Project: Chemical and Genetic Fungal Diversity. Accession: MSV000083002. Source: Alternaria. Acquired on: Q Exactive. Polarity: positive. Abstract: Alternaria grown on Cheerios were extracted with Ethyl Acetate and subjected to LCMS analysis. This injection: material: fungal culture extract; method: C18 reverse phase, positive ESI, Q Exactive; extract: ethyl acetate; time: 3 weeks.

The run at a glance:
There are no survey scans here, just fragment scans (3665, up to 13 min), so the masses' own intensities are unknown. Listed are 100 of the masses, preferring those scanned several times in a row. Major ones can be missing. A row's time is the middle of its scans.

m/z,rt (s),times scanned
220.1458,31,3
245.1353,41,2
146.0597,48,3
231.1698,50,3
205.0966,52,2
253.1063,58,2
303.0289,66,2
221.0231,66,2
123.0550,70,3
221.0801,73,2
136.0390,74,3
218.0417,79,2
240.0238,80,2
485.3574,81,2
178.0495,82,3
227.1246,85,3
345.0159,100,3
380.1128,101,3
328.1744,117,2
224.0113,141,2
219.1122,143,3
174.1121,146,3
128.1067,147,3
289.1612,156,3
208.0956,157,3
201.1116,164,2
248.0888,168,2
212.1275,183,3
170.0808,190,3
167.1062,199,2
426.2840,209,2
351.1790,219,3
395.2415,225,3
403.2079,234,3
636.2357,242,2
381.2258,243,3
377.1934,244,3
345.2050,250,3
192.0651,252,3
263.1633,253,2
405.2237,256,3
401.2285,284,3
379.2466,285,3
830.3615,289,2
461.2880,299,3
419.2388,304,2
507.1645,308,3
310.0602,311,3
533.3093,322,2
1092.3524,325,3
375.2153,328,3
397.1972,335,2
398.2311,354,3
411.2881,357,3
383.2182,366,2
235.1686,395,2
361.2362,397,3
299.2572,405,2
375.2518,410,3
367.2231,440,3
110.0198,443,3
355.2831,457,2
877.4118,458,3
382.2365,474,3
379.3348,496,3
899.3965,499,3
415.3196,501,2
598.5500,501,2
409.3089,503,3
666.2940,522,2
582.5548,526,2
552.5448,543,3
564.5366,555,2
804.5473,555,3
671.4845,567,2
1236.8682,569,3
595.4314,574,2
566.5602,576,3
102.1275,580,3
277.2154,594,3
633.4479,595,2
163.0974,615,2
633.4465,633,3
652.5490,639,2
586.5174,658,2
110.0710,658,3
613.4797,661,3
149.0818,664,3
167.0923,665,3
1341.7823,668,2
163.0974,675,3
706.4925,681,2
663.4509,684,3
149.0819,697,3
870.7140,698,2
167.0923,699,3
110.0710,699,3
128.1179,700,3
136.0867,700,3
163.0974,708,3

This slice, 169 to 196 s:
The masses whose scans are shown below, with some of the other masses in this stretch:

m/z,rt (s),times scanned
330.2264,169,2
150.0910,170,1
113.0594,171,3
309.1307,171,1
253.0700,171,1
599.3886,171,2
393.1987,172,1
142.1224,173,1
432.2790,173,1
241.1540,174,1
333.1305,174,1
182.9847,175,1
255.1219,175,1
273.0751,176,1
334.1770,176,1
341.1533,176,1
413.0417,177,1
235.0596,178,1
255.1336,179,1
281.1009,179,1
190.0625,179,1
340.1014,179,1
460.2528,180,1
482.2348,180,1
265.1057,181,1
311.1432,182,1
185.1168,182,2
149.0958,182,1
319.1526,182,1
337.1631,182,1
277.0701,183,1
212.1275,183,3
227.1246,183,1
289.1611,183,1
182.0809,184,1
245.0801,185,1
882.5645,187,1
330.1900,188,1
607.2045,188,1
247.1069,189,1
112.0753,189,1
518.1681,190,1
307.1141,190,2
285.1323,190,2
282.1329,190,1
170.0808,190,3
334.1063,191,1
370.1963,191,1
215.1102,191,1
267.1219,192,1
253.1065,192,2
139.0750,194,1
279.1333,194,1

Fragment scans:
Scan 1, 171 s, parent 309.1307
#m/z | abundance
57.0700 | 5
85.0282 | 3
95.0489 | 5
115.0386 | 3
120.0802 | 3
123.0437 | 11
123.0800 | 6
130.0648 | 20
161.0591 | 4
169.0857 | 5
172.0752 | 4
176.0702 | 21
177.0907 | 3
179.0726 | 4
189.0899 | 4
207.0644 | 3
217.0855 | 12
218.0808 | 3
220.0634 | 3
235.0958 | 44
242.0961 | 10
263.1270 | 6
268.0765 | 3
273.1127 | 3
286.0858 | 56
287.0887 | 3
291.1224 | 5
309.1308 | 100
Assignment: By mass alone: 169.0857 C9H13O3+, 130.0648 C9H8N+, 123.0800 C8H11O+, 123.0437 C7H7O2+, 120.0802 C8H10N+, 95.0489 C6H7O+, 85.0282 C4H5O2+, 57.0700 C4H9+. Commonly read as 130.0648 (indole methylene), though other structures fit.

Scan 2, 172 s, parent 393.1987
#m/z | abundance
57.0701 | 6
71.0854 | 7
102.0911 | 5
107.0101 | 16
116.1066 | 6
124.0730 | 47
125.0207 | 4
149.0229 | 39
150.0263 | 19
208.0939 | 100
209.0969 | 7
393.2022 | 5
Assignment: Ion formula probably C18H30N2NaO6+. Confidence 0.88.
Peak formulas, by exact mass: 57.0701 C4H9+; 71.0854 C5H11+; 102.0911 C5H12NO+; 107.0101 C4H4NaO2+; 116.1066 C6H14NO+; 124.0730 C5H11NNaO+; 125.0207 C4H6NaO3+; 149.0229 C8H5O3+; 208.0939 C9H15NNaO3+; 393.2022 precursor

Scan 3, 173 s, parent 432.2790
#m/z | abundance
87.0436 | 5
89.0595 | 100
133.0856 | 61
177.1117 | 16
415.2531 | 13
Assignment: Likely Nonaethylene glycol, OCCOCCOCCOCCOCCOCCOCCOCCOCCO (C18H38O10, [M+NH4]+). Confidence 0.87. Class: Organooxygen compounds.
Peak formulas, by exact mass: 87.0436 C4H7O2+; 89.0595 C4H9O2+ (*CCOCCO); 133.0856 C6H13O3+ (*CCOCCOCCO); 177.1117 C8H17O4+ (*CCOCCOCCOCCO); 415.2531 C18H39O10+ loss of NH3
Candidates for C18H38O10 [M+NH4]+, with the chance of each: Nonaethylene glycol, OCCOCCOCCOCCOCCOCCOCCOCCOCCO, p=0.87; not listed, p=0.13

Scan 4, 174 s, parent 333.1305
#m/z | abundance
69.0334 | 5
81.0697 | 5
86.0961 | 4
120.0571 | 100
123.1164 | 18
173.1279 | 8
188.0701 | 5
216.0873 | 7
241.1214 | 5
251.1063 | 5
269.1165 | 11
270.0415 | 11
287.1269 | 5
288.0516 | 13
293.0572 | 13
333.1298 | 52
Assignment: By mass alone: 173.1279 C8H17N2O2+, 123.1164 C9H15+, 81.0697 C6H9+, 69.0334 C4H5O+.

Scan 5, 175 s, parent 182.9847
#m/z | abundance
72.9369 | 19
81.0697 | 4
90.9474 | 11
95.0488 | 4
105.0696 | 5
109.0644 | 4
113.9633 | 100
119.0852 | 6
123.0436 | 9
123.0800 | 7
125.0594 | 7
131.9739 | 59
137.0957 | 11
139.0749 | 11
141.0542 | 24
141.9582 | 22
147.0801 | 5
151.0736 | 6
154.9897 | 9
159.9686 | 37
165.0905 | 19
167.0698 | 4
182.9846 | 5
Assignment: Probably not a sample metabolite as such: iron adduct ion, FeC5H7N2O2+. This scan alone may not settle the call. Confidence 0.92.

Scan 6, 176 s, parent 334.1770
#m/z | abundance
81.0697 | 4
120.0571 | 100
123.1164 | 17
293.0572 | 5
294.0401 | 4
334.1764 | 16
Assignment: C16H29ClNO4+; most likely C16H28ClNO4 as [M+H]+. No structure assigned. Confidence 0.76.
Peak formulas, by exact mass: 81.0697 C6H9+; 120.0571 C5H11ClN+; 123.1164 C9H15+; 334.1764 precursor
Candidates for C16H28ClNO4 [M+H]+, with the chance of each: CC1(C)CC(OC(=O)CCCC(=O)O)CC(C)(C)N1CCCl (in silico), p=0.14; not listed, p=0.86

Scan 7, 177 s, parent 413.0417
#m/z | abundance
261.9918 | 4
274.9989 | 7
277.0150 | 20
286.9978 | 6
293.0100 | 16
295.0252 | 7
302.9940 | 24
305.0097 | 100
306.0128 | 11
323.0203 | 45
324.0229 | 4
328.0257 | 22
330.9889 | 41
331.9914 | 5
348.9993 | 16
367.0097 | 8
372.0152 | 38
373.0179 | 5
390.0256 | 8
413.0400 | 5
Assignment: Probably not a sample metabolite as such: iron adduct ion, FeC18H17N2O6+. Confidence 0.66.

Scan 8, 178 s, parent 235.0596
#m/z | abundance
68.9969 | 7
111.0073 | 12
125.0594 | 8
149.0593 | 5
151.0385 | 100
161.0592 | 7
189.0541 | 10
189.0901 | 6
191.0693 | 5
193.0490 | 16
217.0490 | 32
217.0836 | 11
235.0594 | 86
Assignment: C12H11O5+; most likely C12H10O5 as [M+H]+. No structure assigned. Confidence 0.86.
Peak formulas, by exact mass: 68.9969 C3HO2+; 111.0073 C5H3O3+; 149.0593 C9H9O2+ loss of C3H2O3; 151.0385 C8H7O3+ loss of C4H4O2; 161.0592 C10H9O2+ loss of C2H2O3; 189.0541 C11H9O3+ loss of CH2O2; 191.0693 C11H11O3+ loss of CO2; 193.0490 C10H9O4+ loss of C2H2O; 217.0490 C12H9O4+ loss of H2O; 235.0594 precursor
Candidates for C12H10O5 [M+H]+, with the chance of each: 6-(2,4-dihydroxy-6-methylphenyl)-4-hydroxypyran-2-one, Cc1cc(O)cc(O)c1-c1cc(O)cc(=O)o1, p=0.37; 3-acetyl-4,7-dihydroxy-5-methylchromen-2-one, CC(=O)c1c(O)c2c(C)cc(O)cc2oc1=O, p=0.12; 6-[(3,5-dihydroxyphenyl)methyl]-4-hydroxypyran-2-one, O=c1cc(O)cc(Cc2cc(O)cc(O)c2)o1, p=0.03; not listed, p=0.48

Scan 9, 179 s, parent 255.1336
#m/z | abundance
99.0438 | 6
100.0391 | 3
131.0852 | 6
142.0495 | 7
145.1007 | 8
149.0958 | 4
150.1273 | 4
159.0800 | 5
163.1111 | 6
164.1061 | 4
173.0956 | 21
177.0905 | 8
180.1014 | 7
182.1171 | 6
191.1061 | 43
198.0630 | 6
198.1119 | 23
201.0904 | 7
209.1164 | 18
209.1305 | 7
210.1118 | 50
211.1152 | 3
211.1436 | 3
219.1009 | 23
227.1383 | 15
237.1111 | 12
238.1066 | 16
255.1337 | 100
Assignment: C12H19N2O4+; most likely C12H18N2O4 as [M+H]+. No structure assigned. Confidence 0.86.
Peak formulas, by exact mass: 99.0438 C5H7O2+; 100.0391 C4H6NO2+; 131.0852 C10H11+; 142.0495 C6H8NO3+; 145.1007 C11H13+; 149.0958 C10H13O+; 150.1273 C10H16N+; 159.0800 C11H11O+; 163.1111 C11H15O+ loss of CH4N2O3; 164.1061 C10H14NO+ loss of C2H5NO3; 177.0905 C11H13O2+ loss of CH6N2O2; 180.1014 C10H14NO2+ loss of C2H5NO2; 182.1171 C10H16NO2+ loss of C2H3NO2; 198.0630 C8H10N2O4+•; 198.1119 C10H16NO3+ loss of C2H3NO; 210.1118 C11H16NO3+ loss of CH3NO; 211.1436 C11H19N2O2+ loss of CO2; 227.1383 C11H19N2O3+ loss of CO; 238.1066 C12H16NO4+ loss of NH3; 255.1337 precursor

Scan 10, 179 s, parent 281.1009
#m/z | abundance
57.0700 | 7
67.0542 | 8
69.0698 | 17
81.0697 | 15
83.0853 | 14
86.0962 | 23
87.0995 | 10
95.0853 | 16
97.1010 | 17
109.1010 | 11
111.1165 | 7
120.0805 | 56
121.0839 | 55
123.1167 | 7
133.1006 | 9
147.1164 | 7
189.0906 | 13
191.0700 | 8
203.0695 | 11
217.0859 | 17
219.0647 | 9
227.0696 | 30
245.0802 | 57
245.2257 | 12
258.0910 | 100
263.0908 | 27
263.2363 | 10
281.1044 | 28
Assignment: Losses from the precursor: H2O to 263.0908, 2 H2O to 245.0802, 3 H2O to 227.0696, CH2O2 + H2O to 217.0859. By mass alone: 147.1164 C11H15+, 133.1006 C10H13+, 123.1167 C9H15+, 120.0805 C8H10N+, 111.1165 C8H15+, 109.1010 C8H13+, 97.1010 C7H13+, 95.0853 C7H11+, 86.0962 C5H12N+, 83.0853 C6H11+, 81.0697 C6H9+, 69.0698 C5H9+, 67.0542 C5H7+, 57.0700 C4H9+. Commonly read as 120.0805 (phenylalanine immonium), 86.0962 (leucine or isoleucine immonium), though other structures fit.

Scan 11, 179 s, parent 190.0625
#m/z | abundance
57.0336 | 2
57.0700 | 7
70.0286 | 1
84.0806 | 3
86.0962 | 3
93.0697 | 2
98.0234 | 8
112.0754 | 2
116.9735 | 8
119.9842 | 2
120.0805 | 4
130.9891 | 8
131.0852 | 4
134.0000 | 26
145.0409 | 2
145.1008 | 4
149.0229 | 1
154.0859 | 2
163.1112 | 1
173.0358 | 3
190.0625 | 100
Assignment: C8H13ClNO2+; most likely C8H12ClNO2 as [M+H]+. No structure assigned. Confidence 0.86.
Peak formulas, by exact mass: 57.0336 C3H5O+; 57.0700 C4H9+; 70.0286 C3H4NO+; 84.0806 C5H10N+; 86.0962 C5H12N+; 93.0697 C7H9+ loss of CH4ClNO2; 98.0234 C4H4NO2+ loss of C4H9Cl; 112.0754 C6H10NO+ loss of C2H3ClO; 116.9735 C4H2ClO2+ loss of C4H11N; 119.9842 C3H3ClNO2+ loss of C5H10; 120.0805 C8H10N+; 130.9891 C5H4ClO2+ loss of C3H9N; 134.0000 C4H5ClNO2+ loss of C4H8; 145.0409 C7H10ClO+ loss of CH3NO; 154.0859 C8H12NO2+ loss of HCl; 173.0358 C8H10ClO2+ loss of NH3; 190.0625 precursor

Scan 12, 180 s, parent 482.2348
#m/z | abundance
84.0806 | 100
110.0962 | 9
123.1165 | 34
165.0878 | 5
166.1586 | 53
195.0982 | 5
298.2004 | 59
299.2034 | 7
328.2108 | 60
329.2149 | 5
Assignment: C22H37NNaO9+; most likely C22H37NO9 as [M+Na]+. No structure assigned. Another ion of the same compound would help confirm this. Confidence 0.81.
Peak formulas, by exact mass: 84.0806 C5H10N+; 110.0962 C7H12N+; 123.1165 C9H15+; 165.0878 C8H14NaO2+; 166.1586 C11H20N+; 195.0982 C9H16NaO3+; 298.2004 C16H28NO4+; 328.2108 C17H30NO5+

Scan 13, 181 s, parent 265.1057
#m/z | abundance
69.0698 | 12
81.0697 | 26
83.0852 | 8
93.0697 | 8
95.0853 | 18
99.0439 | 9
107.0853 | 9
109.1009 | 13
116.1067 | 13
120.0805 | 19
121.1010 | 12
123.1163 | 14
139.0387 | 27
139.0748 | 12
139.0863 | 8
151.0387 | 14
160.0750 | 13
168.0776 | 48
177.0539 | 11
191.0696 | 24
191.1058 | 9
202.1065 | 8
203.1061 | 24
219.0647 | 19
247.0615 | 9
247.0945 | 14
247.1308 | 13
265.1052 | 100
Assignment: Losses from the precursor: H2O to 247.0945, C2H6O to 219.0647, C2H2O3 to 191.1058. By mass alone: 139.0863 C7H11N2O+, 139.0387 C7H7O3+, 123.1163 C9H15+, 120.0805 C8H10N+, 116.1067 C6H14NO+, 109.1009 C8H13+, 107.0853 C8H11+, 99.0439 C5H7O2+, 95.0853 C7H11+, 93.0697 C7H9+, 83.0852 C6H11+, 81.0697 C6H9+, 69.0698 C5H9+. Commonly read as 120.0805 (phenylalanine immonium), though other structures fit.

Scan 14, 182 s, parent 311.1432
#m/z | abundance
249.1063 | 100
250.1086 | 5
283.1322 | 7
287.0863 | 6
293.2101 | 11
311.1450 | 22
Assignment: C10H20N6NaO4+; most likely C10H20N6O4 as [M+Na]+. No structure assigned. Confidence 0.89. Class: Organooxygen compounds. Another ion of the same compound would help confirm this.
Peak formulas, by exact mass: 249.1063 C8H14N6NaO2+ loss of C2H6O2; 311.1450 precursor

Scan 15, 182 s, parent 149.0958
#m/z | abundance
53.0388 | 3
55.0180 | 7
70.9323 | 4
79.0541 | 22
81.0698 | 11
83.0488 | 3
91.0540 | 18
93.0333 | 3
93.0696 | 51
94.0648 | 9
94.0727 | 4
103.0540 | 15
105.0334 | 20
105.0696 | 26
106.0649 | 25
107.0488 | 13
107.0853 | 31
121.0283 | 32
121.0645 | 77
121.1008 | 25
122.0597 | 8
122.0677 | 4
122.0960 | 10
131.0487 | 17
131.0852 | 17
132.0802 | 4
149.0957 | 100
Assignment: Ion formula C10H13O+; adduct and structure open. Confidence 1.00.
Peak formulas, by exact mass: 53.0388 C4H5+ loss of C6H8O; 55.0180 C3H3O+ loss of C7H10; 79.0541 C6H7+ loss of C4H6O; 81.0698 C6H9+ loss of C4H4O; 83.0488 C5H7O+ loss of C5H6; 91.0540 C7H7+ loss of C3H6O; 93.0333 C6H5O+ loss of C4H8; 93.0696 C7H9+ loss of C3H4O; 103.0540 C8H7+ loss of C2H6O; 105.0334 C7H5O+ loss of C3H8; 105.0696 C8H9+ loss of C2H4O; 107.0488 C7H7O+ loss of C3H6; 107.0853 C8H11+ loss of C2H2O; 121.0645 C8H9O+ loss of C2H4; 131.0852 C10H11+ loss of H2O; 149.0957 precursor

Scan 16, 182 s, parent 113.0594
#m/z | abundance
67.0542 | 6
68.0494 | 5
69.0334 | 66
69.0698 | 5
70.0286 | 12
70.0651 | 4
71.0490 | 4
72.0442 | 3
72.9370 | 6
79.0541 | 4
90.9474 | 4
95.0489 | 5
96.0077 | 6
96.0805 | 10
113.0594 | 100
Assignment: Ion formula C6H9O2+; adduct and structure open. Possibly formed in the source. Confidence 1.00.
Peak formulas, by exact mass: 67.0542 C5H7+ loss of CH2O2; 69.0334 C4H5O+ loss of C2H4O; 69.0698 C5H9+ loss of CO2; 71.0490 C4H7O+ loss of C2H2O; 95.0489 C6H7O+ loss of H2O; 113.0594 precursor

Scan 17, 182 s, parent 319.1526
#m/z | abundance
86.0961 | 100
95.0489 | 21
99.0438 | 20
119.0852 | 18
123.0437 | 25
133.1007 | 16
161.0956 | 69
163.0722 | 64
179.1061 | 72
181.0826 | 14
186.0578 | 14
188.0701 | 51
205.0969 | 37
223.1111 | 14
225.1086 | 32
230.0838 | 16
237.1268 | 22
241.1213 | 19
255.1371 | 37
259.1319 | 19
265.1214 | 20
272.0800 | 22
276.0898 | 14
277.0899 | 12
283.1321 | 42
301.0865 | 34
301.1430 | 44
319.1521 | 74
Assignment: Losses from the precursor: H2O to 301.1430, 2 H2O to 283.1321, 3 H2O to 265.1214, CH2O2 + H2O to 255.1371. By mass alone: 133.1007 C10H13+, 123.0437 C7H7O2+, 119.0852 C9H11+, 99.0438 C5H7O2+, 95.0489 C6H7O+, 86.0961 C5H12N+. Commonly read as 86.0961 (leucine or isoleucine immonium), though other structures fit.

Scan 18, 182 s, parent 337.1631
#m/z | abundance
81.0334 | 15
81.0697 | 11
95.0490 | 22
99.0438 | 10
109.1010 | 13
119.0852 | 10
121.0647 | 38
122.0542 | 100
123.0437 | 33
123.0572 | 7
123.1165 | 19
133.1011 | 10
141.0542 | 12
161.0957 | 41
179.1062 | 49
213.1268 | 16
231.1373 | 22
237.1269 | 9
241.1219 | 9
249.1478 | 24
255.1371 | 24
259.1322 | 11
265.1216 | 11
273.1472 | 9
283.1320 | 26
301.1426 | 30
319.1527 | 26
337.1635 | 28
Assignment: C18H25O6+; most likely C18H24O6 as [M+H]+. No structure assigned. Confidence 0.91.
Peak formulas, by exact mass: 81.0334 C5H5O+; 81.0697 C6H9+; 95.0490 C6H7O+; 99.0438 C5H7O2+; 109.1010 C8H13+; 119.0852 C9H11+; 121.0647 C8H9O+; 123.0437 C7H7O2+; 123.1165 C9H15+; 133.1011 C10H13+; 141.0542 C7H9O3+; 161.0957 C11H13O+; 179.1062 C11H15O2+; 213.1268 C15H17O+; 231.1373 C15H19O2+; 237.1269 C17H17O+; 241.1219 C16H17O2+; 249.1478 C15H21O3+ loss of C3H4O3; 255.1371 C17H19O2+; 259.1322 C16H19O3+ loss of C2H6O3; 265.1216 C18H17O2+; 273.1472 C17H21O3+ loss of CH2O2 + H2O; 283.1320 C18H19O3+ loss of 3 H2O; 301.1426 C18H21O4+ loss of 2 H2O; 319.1527 C18H23O5+ loss of H2O; 337.1635 precursor

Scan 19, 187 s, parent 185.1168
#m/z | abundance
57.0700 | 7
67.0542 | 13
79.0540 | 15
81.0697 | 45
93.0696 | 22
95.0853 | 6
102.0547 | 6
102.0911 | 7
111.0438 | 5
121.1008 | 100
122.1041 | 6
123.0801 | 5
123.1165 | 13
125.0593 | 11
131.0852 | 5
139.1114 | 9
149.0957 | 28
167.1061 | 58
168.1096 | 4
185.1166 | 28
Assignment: C10H17O3+; most likely C10H16O3 as [M+H]+. No structure assigned. Confidence 0.94.
Peak formulas, by exact mass: 57.0700 C4H9+; 67.0542 C5H7+; 79.0540 C6H7+; 81.0697 C6H9+; 93.0696 C7H9+ loss of C3H8O3; 95.0853 C7H11+ loss of C3H6O3; 111.0438 C6H7O2+ loss of C4H10O; 123.0801 C8H11O+ loss of C2H6O2; 123.1165 C9H15+ loss of CH2O3; 125.0593 C7H9O2+ loss of C3H8O; 131.0852 C10H11+ loss of 3 H2O; 139.1114 C9H15O+ loss of CH2O2; 149.0957 C10H13O+ loss of 2 H2O; 167.1061 C10H15O2+ loss of H2O; 185.1166 precursor

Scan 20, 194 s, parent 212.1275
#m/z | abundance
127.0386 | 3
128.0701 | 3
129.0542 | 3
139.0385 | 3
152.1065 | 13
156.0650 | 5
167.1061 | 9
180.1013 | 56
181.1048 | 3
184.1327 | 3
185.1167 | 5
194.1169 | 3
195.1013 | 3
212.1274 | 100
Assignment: Ion formula C11H18NO3+; adduct and structure open. Confidence 1.00.
Peak formulas, by exact mass: 127.0386 C6H7O3+ loss of C5H11N; 128.0701 C6H10NO2+ loss of C5H8O; 129.0542 C6H9O3+ loss of C5H9N; 139.0385 C7H7O3+ loss of C4H11N; 152.1065 C9H14NO+ loss of C2H4O2; 156.0650 C7H10NO3+ loss of C4H8; 167.1061 C10H15O2+ loss of CH3NO; 180.1013 C10H14NO2+ loss of CH4O; 184.1327 C10H18NO2+ loss of CO; 185.1167 C10H17O3+ loss of HCN; 194.1169 C11H16NO2+ loss of H2O; 195.1013 C11H15O3+ loss of NH3; 212.1274 precursor

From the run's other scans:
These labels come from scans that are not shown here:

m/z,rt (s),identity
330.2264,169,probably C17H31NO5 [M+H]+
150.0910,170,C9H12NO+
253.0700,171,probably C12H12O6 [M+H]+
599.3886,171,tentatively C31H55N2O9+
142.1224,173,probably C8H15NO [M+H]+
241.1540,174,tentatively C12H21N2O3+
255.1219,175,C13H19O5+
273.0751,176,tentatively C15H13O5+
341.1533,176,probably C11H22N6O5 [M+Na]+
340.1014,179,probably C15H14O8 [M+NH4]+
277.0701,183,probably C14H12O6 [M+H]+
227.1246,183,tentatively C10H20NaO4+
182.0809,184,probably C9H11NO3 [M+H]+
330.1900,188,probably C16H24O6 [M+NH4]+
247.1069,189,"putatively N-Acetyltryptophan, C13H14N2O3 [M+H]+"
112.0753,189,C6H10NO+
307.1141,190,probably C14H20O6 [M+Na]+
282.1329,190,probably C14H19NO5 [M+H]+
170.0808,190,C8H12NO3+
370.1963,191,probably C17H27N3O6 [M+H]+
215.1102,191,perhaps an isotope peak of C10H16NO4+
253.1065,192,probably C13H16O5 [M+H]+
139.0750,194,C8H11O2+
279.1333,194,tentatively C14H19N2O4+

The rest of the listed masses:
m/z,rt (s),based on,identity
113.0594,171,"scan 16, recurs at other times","C6H9O2+ (perhaps background, or a peak's tail)"
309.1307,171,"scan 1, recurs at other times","unknown (perhaps background, or a peak's tail)"
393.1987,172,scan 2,tentatively C18H30N2NaO6+
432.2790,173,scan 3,"likely Nonaethylene glycol, C18H38O10 [M+NH4]+, usually a lab contaminant"
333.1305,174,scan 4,unknown
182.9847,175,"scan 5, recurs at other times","probably an iron adduct ion (perhaps background, or a peak's tail)"
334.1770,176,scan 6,probably C16H28ClNO4 [M+H]+
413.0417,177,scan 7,probably an iron adduct ion
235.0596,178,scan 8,probably C12H10O5 [M+H]+
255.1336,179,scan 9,probably C12H18N2O4 [M+H]+
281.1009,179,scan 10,unknown
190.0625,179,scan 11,probably C8H12ClNO2 [M+H]+
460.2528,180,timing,probably [M+H]+ of the molecule that gives 482.2348 (C22H37NO9)
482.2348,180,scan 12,probably C22H37NO9 [M+Na]+
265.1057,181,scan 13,unknown
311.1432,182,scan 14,probably C10H20N6O4 [M+Na]+
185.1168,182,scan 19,probably C10H16O3 [M+H]+
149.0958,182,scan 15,C10H13O+
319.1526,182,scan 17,unknown
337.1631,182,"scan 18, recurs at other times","probably C18H24O6 [M+H]+ (perhaps background, or a peak's tail)"
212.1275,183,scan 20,C11H18NO3+
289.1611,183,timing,probably [M+H]+ of the molecule that gives 311.1432 (C10H20N6O4)
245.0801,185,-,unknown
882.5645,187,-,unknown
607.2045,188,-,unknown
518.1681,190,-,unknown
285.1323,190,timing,probably [M+H]+ of the molecule that gives 307.1141 (C14H20O6)
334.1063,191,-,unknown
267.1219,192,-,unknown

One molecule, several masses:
- At 180 s, 2 masses probably come from one molecule, C22H37NO9: 482.2348 [M+Na]+ and 460.2528 [M+H]+.
- At 182 s, 2 masses probably come from one molecule, C10H20N6O4: 311.1432 [M+Na]+ and 289.1611 [M+H]+.
- At 190 s, 2 masses probably come from one molecule, C14H20O6: 307.1141 [M+Na]+ and 285.1323 [M+H]+.